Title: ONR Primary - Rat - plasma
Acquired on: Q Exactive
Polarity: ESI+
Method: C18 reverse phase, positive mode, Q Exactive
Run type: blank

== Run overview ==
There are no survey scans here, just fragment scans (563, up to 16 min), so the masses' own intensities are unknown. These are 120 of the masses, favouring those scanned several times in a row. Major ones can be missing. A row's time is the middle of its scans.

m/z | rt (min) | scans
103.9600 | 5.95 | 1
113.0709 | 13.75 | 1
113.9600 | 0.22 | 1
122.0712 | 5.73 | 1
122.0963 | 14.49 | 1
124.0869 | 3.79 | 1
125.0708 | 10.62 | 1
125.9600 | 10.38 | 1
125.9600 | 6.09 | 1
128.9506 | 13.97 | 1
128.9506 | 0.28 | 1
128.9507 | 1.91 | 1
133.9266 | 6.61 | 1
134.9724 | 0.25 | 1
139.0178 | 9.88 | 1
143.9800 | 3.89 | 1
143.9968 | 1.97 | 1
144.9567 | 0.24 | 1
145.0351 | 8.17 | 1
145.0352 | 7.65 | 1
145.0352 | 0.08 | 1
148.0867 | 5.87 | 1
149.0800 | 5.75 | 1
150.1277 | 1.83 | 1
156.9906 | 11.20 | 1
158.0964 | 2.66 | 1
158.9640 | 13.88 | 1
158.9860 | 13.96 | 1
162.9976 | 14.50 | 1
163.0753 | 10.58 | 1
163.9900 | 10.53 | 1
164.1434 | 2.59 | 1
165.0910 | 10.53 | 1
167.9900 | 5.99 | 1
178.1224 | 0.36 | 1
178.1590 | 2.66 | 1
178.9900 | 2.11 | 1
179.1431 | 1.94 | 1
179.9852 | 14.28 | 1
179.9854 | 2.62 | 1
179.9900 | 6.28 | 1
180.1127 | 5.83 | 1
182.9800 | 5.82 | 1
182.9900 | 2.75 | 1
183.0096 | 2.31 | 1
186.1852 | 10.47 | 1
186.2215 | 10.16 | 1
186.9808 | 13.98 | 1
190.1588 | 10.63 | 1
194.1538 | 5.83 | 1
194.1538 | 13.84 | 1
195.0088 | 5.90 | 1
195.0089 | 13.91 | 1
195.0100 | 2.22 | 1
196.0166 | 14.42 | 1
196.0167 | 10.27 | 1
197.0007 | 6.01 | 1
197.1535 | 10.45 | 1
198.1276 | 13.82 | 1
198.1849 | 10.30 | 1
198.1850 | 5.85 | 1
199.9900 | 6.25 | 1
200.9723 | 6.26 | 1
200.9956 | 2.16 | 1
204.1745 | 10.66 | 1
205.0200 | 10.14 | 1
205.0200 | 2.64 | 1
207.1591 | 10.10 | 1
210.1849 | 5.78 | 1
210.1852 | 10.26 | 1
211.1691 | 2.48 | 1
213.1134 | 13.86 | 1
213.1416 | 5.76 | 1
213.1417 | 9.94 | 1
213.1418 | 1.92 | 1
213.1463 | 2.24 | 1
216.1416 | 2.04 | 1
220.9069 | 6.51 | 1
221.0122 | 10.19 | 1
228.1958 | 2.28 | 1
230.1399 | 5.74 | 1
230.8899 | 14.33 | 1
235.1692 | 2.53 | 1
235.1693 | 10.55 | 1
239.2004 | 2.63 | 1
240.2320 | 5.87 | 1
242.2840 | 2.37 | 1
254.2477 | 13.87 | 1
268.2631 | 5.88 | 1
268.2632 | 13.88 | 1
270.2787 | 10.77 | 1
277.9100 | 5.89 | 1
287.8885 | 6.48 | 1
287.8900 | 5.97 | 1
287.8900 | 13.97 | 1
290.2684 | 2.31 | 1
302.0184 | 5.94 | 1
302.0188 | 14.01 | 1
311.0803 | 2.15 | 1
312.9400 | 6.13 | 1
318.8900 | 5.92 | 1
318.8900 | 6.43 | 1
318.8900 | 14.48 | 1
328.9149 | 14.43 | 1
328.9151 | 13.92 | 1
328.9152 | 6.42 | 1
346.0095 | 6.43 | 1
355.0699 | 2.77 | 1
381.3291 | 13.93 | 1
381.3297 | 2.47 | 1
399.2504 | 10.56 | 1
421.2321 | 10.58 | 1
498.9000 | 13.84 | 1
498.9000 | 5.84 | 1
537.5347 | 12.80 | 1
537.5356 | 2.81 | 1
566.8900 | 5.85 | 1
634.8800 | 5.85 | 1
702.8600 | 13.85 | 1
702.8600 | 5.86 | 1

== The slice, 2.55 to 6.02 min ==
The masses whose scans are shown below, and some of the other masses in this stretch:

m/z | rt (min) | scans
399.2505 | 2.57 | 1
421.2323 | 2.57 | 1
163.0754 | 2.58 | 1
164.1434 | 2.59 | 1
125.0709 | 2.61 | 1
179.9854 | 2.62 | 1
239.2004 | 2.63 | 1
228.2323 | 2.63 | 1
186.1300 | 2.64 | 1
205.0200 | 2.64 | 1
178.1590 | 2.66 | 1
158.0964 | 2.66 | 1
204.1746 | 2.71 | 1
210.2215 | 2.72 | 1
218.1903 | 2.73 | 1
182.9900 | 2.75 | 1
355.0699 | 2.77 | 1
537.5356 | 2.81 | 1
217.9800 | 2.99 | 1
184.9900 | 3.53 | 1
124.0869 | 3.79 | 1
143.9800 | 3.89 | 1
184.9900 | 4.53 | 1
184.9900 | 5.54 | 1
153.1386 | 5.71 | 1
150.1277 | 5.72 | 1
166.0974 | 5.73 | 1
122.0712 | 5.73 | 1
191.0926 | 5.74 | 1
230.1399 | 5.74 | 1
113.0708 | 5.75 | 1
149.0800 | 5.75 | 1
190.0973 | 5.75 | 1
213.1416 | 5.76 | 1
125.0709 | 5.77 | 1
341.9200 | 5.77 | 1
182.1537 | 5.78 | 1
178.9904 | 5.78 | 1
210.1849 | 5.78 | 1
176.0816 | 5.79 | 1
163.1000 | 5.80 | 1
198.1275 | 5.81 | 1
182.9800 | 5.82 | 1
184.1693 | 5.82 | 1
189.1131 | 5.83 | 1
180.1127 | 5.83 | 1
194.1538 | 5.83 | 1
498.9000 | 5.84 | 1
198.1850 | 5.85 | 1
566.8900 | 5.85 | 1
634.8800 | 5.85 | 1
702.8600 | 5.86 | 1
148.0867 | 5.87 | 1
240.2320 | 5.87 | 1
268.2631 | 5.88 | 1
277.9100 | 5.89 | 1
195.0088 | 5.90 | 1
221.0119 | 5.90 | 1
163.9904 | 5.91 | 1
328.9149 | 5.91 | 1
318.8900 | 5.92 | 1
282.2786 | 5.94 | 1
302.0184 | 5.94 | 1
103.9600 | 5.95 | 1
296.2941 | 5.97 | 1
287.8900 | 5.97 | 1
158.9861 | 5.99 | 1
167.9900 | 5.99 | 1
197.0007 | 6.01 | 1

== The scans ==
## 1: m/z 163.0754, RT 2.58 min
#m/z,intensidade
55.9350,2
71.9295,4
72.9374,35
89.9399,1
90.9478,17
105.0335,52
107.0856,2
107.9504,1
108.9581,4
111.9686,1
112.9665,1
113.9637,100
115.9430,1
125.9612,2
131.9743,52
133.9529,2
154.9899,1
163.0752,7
The ion is C10H11O2+. Much of the strong signal is not assigned to this ion.

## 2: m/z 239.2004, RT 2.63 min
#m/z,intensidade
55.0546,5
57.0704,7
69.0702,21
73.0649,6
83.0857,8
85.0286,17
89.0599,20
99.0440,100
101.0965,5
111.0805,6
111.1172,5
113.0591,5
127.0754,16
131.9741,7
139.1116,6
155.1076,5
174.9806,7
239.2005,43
The ion is C15H27O2+. (p = 1.00).
Assigned peaks:
- m/z 239.2005 precursor
- m/z 139.1116 C9H15O+
- m/z 127.0754 C7H11O2+
- m/z 113.0591 C6H9O2+
- m/z 111.1172 C8H15+
- m/z 111.0805 C7H11O+
- m/z 101.0965 C6H13O+
- m/z 99.0440 C5H7O2+
- m/z 85.0286 C4H5O2+
- m/z 83.0857 C6H11+
- m/z 73.0649 C4H9O+
- m/z 69.0702 C5H9+
- m/z 57.0704 C4H9+
- m/z 55.0546 C4H7+

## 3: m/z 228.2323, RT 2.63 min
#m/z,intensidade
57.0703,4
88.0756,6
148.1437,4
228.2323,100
Ion C14H30NO+, likely [M+H]+ of C14H29NO; structure open. (p = 0.94).
Ranked candidates for C14H29NO [M+H]+:
- Tetradecanamide, CCCCCCCCCCCCCC(N)=O, p=0.41
- 4-decylmorpholine, CCCCCCCCCCN1CCOCC1, p=0.08
- CC(=O)NCCCCCCCCCC(C)C (in silico), p=0.05
- none of these, p=0.46
Assigned peaks:
- m/z 228.2323 precursor
- m/z 88.0756 C4H10NO+
- m/z 57.0703 C4H9+

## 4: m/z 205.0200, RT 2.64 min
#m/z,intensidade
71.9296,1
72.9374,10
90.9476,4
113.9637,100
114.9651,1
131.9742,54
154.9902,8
Likely inorganic or metal-containing ion. (p = 0.80)

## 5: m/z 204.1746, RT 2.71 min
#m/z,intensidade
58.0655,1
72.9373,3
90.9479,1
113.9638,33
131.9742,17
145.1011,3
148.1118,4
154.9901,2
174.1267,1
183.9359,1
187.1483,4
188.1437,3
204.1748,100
Precursor loses NH3 to 187.1483, C4H8 to 148.1118. No confident formula. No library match.

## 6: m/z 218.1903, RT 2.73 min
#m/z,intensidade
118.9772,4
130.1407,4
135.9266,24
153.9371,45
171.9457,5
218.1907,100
Likely inorganic or metal-containing ion. (p = 0.80)

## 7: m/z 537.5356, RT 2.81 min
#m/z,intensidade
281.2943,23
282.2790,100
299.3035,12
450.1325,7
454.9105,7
[M+H]+ of C34H68N2O2; a weak lead is N-[2-(hexadecanoylamino)ethyl]hexadecanamide, CCCCCCCCCCCCCCCC(=O)NCCNC(=O)CCCCCCCCCCCCCCC or something close to it. (p = 0.58). Class: Fatty Acyls.
Assigned peaks:
- m/z 282.2790 C18H36NO+
- m/z 281.2943 C18H37N2+

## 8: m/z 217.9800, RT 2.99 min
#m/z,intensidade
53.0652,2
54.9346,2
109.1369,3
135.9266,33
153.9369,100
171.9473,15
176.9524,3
Likely inorganic or metal-containing ion. (p = 0.80)

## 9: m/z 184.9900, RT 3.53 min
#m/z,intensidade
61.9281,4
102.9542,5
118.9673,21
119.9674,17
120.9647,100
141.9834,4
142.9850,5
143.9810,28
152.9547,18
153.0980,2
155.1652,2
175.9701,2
Likely inorganic or metal-containing ion. (p = 0.80)

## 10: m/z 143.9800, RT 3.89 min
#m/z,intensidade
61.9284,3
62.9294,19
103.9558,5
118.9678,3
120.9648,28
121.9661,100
Likely inorganic or metal-containing ion. (p = 0.80)

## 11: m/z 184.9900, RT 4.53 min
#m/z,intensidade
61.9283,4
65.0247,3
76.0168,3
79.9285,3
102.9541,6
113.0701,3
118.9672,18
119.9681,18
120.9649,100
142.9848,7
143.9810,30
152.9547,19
Likely inorganic or metal-containing ion. (p = 0.80)

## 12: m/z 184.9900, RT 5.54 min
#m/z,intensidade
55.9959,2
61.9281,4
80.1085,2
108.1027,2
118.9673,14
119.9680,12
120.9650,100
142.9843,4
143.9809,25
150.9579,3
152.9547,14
Likely inorganic or metal-containing ion. (p = 0.80)

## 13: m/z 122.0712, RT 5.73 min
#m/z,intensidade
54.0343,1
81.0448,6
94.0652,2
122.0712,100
The ion is C6H8N3+. (p = 1.00).
Assigned peaks:
- m/z 122.0712 precursor
- m/z 81.0448 C4H5N2+ (loss of C2H3N)
- m/z 54.0343 C3H4N+ (loss of C3H4N2)

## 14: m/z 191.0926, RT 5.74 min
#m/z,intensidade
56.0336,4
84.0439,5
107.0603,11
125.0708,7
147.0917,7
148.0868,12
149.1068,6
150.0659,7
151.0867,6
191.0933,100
The ion is C9H11N4O+. (p = 1.00).
Assigned peaks:
- m/z 191.0933 precursor
- m/z 151.0867 C8H11N2O+ (loss of CN2)
- m/z 150.0659 C7H8N3O+ (loss of C2H3N)
- m/z 148.0868 C8H10N3+ (loss of HNCO)
- m/z 125.0708 C6H9N2O+ (loss of C3H2N2)
- m/z 107.0603 C6H7N2+ (loss of C3H4N2O)
- m/z 84.0439 C4H6NO+

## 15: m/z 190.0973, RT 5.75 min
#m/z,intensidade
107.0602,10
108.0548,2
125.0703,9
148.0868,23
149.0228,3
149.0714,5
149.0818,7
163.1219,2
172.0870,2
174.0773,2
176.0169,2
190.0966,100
Ion C10H12N3O+, likely [M+H]+ of C10H11N3O; structure open. (p = 0.75).
Ranked candidates for C10H11N3O [M+H]+:
- Cc1cc(C)n2c(=O)cc(C)nc2n1 (in silico), p=0.10
- none of these, p=0.90
Assigned peaks:
- m/z 190.0966 precursor
- m/z 172.0870 C10H10N3+ (loss of H2O)
- m/z 149.0714 C8H9N2O+ (loss of C2H3N)
- m/z 148.0868 C8H10N3+ (loss of C2H2O)
- m/z 125.0703 C6H9N2O+ (loss of C4H3N)
- m/z 108.0548 C5H6N3+ (loss of C5H6O)
- m/z 107.0602 C6H7N2+ (loss of C4H5NO)

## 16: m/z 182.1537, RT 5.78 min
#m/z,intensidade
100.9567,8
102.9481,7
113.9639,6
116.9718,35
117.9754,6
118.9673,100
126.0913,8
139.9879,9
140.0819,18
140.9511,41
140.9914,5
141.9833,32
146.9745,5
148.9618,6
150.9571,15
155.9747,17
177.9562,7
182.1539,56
Tentative composition C11H20NO+. The call may need more than this one scan. Much of the strong signal is not assigned to this ion.

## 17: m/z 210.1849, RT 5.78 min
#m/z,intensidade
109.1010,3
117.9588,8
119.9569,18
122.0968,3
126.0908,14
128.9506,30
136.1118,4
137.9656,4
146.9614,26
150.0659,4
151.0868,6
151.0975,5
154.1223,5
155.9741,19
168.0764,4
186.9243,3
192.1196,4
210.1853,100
Tentative composition C13H24NO+.

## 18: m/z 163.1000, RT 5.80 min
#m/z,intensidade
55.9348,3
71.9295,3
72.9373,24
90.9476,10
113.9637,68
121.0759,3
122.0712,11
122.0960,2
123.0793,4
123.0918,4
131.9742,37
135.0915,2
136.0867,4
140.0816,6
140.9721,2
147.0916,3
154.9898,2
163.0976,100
No confident formula. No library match.

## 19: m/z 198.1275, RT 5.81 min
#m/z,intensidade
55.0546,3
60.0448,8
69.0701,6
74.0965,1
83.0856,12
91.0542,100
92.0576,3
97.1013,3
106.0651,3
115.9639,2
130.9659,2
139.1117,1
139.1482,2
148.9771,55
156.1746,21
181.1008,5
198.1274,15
The ion is C14H16N+. (p = 1.00). Class: Benzene and substituted derivatives.
Assigned peaks:
- m/z 198.1274 precursor
- m/z 181.1008 C14H13+ (loss of NH3)
- m/z 91.0542 C7H7+
- m/z 83.0856 C6H11+
- m/z 69.0701 C5H9+

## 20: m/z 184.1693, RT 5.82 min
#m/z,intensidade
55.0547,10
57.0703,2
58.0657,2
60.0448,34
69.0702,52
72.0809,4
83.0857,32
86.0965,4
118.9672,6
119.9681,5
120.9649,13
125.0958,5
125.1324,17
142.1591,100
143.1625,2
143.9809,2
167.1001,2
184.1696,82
The ion is C11H22NO+. (p = 0.99).
Assigned peaks:
- m/z 184.1696 precursor
- m/z 142.1591 C9H20N+ (loss of C2H2O)
- m/z 125.1324 C9H17+ (loss of C2H5NO)
- m/z 125.0958 C8H13O+ (loss of C3H9N)
- m/z 86.0965 C5H12N+ (loss of C6H10O)
- m/z 83.0857 C6H11+
- m/z 69.0702 C5H9+
- m/z 60.0448 C2H6NO+
- m/z 55.0547 C4H7+

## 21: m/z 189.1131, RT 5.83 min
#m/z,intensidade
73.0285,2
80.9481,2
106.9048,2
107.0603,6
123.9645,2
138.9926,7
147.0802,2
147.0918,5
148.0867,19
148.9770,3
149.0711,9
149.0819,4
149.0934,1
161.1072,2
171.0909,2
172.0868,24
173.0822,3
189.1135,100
The ion is C10H13N4+. (p = 1.00).
Assigned peaks:
- m/z 189.1135 precursor
- m/z 173.0822 C9H9N4+ (loss of CH4)
- m/z 172.0868 C10H10N3+ (loss of NH3)
- m/z 149.0819 C7H9N4+ (loss of C3H4)
- m/z 148.0867 C8H10N3+ (loss of C2H3N)
- m/z 147.0918 C9H11N2+ (loss of CH2N2)
- m/z 107.0603 C6H7N2+ (loss of C4H6N2)

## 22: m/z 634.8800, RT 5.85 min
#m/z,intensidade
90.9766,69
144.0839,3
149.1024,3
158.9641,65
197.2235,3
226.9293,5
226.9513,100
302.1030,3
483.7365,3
Likely salt cluster ion. (p = 0.80)

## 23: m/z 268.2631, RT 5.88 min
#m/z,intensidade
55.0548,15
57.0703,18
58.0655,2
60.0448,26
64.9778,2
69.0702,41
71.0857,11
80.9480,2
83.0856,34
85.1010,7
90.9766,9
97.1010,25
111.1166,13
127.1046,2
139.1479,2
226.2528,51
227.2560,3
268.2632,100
Tentative composition C17H34NO+. (p = 0.88).
Assigned peaks:
- m/z 268.2632 precursor
- m/z 226.2528 C15H32N+ (loss of C2H2O)
- m/z 139.1479 C10H19+
- m/z 111.1166 C8H15+
- m/z 97.1010 C7H13+
- m/z 85.1010 C6H13+
- m/z 83.0856 C6H11+
- m/z 71.0857 C5H11+
- m/z 69.0702 C5H9+
- m/z 60.0448 C2H6NO+
- m/z 57.0703 C4H9+
- m/z 55.0548 C4H7+

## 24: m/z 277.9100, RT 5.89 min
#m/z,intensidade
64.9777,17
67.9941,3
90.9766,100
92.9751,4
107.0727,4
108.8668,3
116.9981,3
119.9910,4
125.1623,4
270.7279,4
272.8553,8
Likely inorganic or metal-containing ion. (p = 0.65)

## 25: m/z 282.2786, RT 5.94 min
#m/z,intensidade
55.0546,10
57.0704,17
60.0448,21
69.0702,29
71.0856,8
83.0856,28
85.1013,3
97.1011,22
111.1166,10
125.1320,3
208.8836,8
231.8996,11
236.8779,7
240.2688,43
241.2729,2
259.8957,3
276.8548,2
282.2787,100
The ion is C18H36NO+. (p = 1.00).
Ranked candidates:
- N-[(E)-hexadec-2-enyl]acetamide, CCCCCCCCCCCCCC=CCNC(C)=O as [M+H]+, p=0.32
- N-[(2S,3R)-3-hydroxyhexadecan-2-yl]acetamide, CCCCCCCCCCCCCC(O)C(C)NC(C)=O as [M+H-H2O]+, p=0.08
- none of these, p=0.60
Assigned peaks:
- m/z 282.2787 precursor
- m/z 240.2688 C16H34N+ (loss of C2H2O)
- m/z 125.1320 C9H17+
- m/z 111.1166 C8H15+
- m/z 97.1011 C7H13+
- m/z 85.1013 C6H13+
- m/z 83.0856 C6H11+
- m/z 71.0856 C5H11+
- m/z 69.0702 C5H9+
- m/z 60.0448 C2H6NO+
- m/z 57.0704 C4H9+
- m/z 55.0546 C4H7+

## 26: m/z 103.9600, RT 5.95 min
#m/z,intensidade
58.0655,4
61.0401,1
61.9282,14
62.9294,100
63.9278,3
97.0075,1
Likely inorganic or metal-containing ion. (p = 0.80)

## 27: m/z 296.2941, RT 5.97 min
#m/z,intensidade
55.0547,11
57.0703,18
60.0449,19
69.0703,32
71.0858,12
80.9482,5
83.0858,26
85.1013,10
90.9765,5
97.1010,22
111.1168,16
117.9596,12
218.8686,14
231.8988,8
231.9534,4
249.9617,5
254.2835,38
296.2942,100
Precursor loses C2H2O to 254.2835. Candidate ion formulas, none certain: C19H38NO+ 0.79. If right, neutral C19H37NO, [M+H]+. If C19H38NO+: fragment formulas: 254.2835 C17H36N+, 111.1168 C8H15+, 97.1010 C7H13+, 85.1013 C6H13+, 83.0858 C6H11+, 71.0858 C5H11+, 69.0703 C5H9+, 60.0449 C2H6NO+, 57.0703 C4H9+, 55.0547 C4H7+. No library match.

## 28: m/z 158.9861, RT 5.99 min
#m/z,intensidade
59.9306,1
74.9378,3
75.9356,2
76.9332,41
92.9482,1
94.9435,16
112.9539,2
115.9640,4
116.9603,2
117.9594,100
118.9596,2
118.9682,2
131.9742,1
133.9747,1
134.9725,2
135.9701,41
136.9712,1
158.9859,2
Likely inorganic or metal-containing ion. (p = 0.80)

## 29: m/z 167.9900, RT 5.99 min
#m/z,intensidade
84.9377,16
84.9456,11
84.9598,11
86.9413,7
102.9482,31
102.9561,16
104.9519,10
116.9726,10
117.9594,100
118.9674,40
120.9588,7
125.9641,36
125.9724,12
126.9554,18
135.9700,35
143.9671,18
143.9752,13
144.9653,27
Likely inorganic or metal-containing ion. (p = 0.80)

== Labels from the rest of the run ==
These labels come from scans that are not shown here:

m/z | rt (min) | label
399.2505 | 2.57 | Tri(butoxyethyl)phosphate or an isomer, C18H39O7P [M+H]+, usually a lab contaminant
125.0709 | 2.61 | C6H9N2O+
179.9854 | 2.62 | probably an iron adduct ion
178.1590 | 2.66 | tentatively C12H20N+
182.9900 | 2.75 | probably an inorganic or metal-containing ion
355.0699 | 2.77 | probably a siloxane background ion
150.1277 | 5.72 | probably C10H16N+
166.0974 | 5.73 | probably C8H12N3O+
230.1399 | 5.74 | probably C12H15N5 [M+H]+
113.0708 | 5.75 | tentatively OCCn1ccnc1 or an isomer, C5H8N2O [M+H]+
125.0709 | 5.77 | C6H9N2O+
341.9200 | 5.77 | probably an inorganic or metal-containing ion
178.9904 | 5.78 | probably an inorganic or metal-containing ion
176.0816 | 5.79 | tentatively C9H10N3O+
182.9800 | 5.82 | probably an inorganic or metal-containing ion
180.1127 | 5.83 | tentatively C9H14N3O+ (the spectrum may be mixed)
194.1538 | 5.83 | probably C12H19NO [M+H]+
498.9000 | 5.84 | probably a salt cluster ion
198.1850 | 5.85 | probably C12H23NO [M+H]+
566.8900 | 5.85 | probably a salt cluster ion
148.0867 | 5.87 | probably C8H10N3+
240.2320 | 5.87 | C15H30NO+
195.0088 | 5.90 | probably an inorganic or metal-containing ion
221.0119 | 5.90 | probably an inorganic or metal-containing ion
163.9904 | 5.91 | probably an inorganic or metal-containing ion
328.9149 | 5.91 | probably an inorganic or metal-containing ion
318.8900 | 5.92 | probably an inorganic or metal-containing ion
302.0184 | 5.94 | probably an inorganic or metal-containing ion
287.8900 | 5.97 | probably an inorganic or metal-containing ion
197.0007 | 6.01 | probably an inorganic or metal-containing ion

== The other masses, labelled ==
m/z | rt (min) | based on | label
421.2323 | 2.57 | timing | probably [M+Na]+ of the molecule that gives 399.2505 (Tri(butoxyethyl)phosphate or an isomer), usually a lab contaminant
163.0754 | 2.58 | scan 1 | probably C10H11O2+ (the spectrum may be mixed)
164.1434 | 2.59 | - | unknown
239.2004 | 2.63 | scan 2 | C15H27O2+
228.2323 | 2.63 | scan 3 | probably C14H29NO [M+H]+
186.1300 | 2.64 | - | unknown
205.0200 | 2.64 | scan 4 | probably an inorganic or metal-containing ion
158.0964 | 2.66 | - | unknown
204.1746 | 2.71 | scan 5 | unknown
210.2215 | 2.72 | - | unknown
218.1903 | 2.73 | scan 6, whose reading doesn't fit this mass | unknown
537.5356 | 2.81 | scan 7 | tentatively N-[2-(hexadecanoylamino)ethyl]hexadecanamide or an isomer, C34H68N2O2 [M+H]+, usually a lab contaminant
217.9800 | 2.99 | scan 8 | probably an inorganic or metal-containing ion
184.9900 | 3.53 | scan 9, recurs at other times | probably an inorganic or metal-containing ion (perhaps background, or a peak's tail)
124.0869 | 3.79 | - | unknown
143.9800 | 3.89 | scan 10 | probably an inorganic or metal-containing ion
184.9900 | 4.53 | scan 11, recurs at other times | probably an inorganic or metal-containing ion (perhaps background, or a peak's tail)
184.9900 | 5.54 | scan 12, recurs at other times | probably an inorganic or metal-containing ion (perhaps background, or a peak's tail)
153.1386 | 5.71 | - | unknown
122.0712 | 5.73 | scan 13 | C6H8N3+
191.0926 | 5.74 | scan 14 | C9H11N4O+
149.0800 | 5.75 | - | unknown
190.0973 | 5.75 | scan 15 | probably C10H11N3O [M+H]+
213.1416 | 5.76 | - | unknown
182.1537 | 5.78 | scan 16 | tentatively C11H20NO+ (the spectrum may be mixed)
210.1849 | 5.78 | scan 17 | tentatively C13H24NO+
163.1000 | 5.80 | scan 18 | unknown
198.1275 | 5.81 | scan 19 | C14H16N+
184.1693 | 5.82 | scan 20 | C11H22NO+
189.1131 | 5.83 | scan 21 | C10H13N4+
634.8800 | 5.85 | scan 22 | probably a salt cluster ion
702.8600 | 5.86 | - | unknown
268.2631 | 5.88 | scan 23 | tentatively C17H34NO+
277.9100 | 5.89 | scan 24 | probably an inorganic or metal-containing ion
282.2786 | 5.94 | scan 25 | C18H36NO+
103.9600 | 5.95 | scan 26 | probably an inorganic or metal-containing ion
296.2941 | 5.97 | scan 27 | unknown
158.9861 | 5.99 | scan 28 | probably an inorganic or metal-containing ion
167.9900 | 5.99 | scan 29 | probably an inorganic or metal-containing ion

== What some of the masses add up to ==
- At 2.57 min, 2 masses probably come from one molecule, Tri(butoxyethyl)phosphate or an isomer (C18H39O7P), usually a lab contaminant: 399.2505 [M+H]+ and 421.2323 [M+Na]+.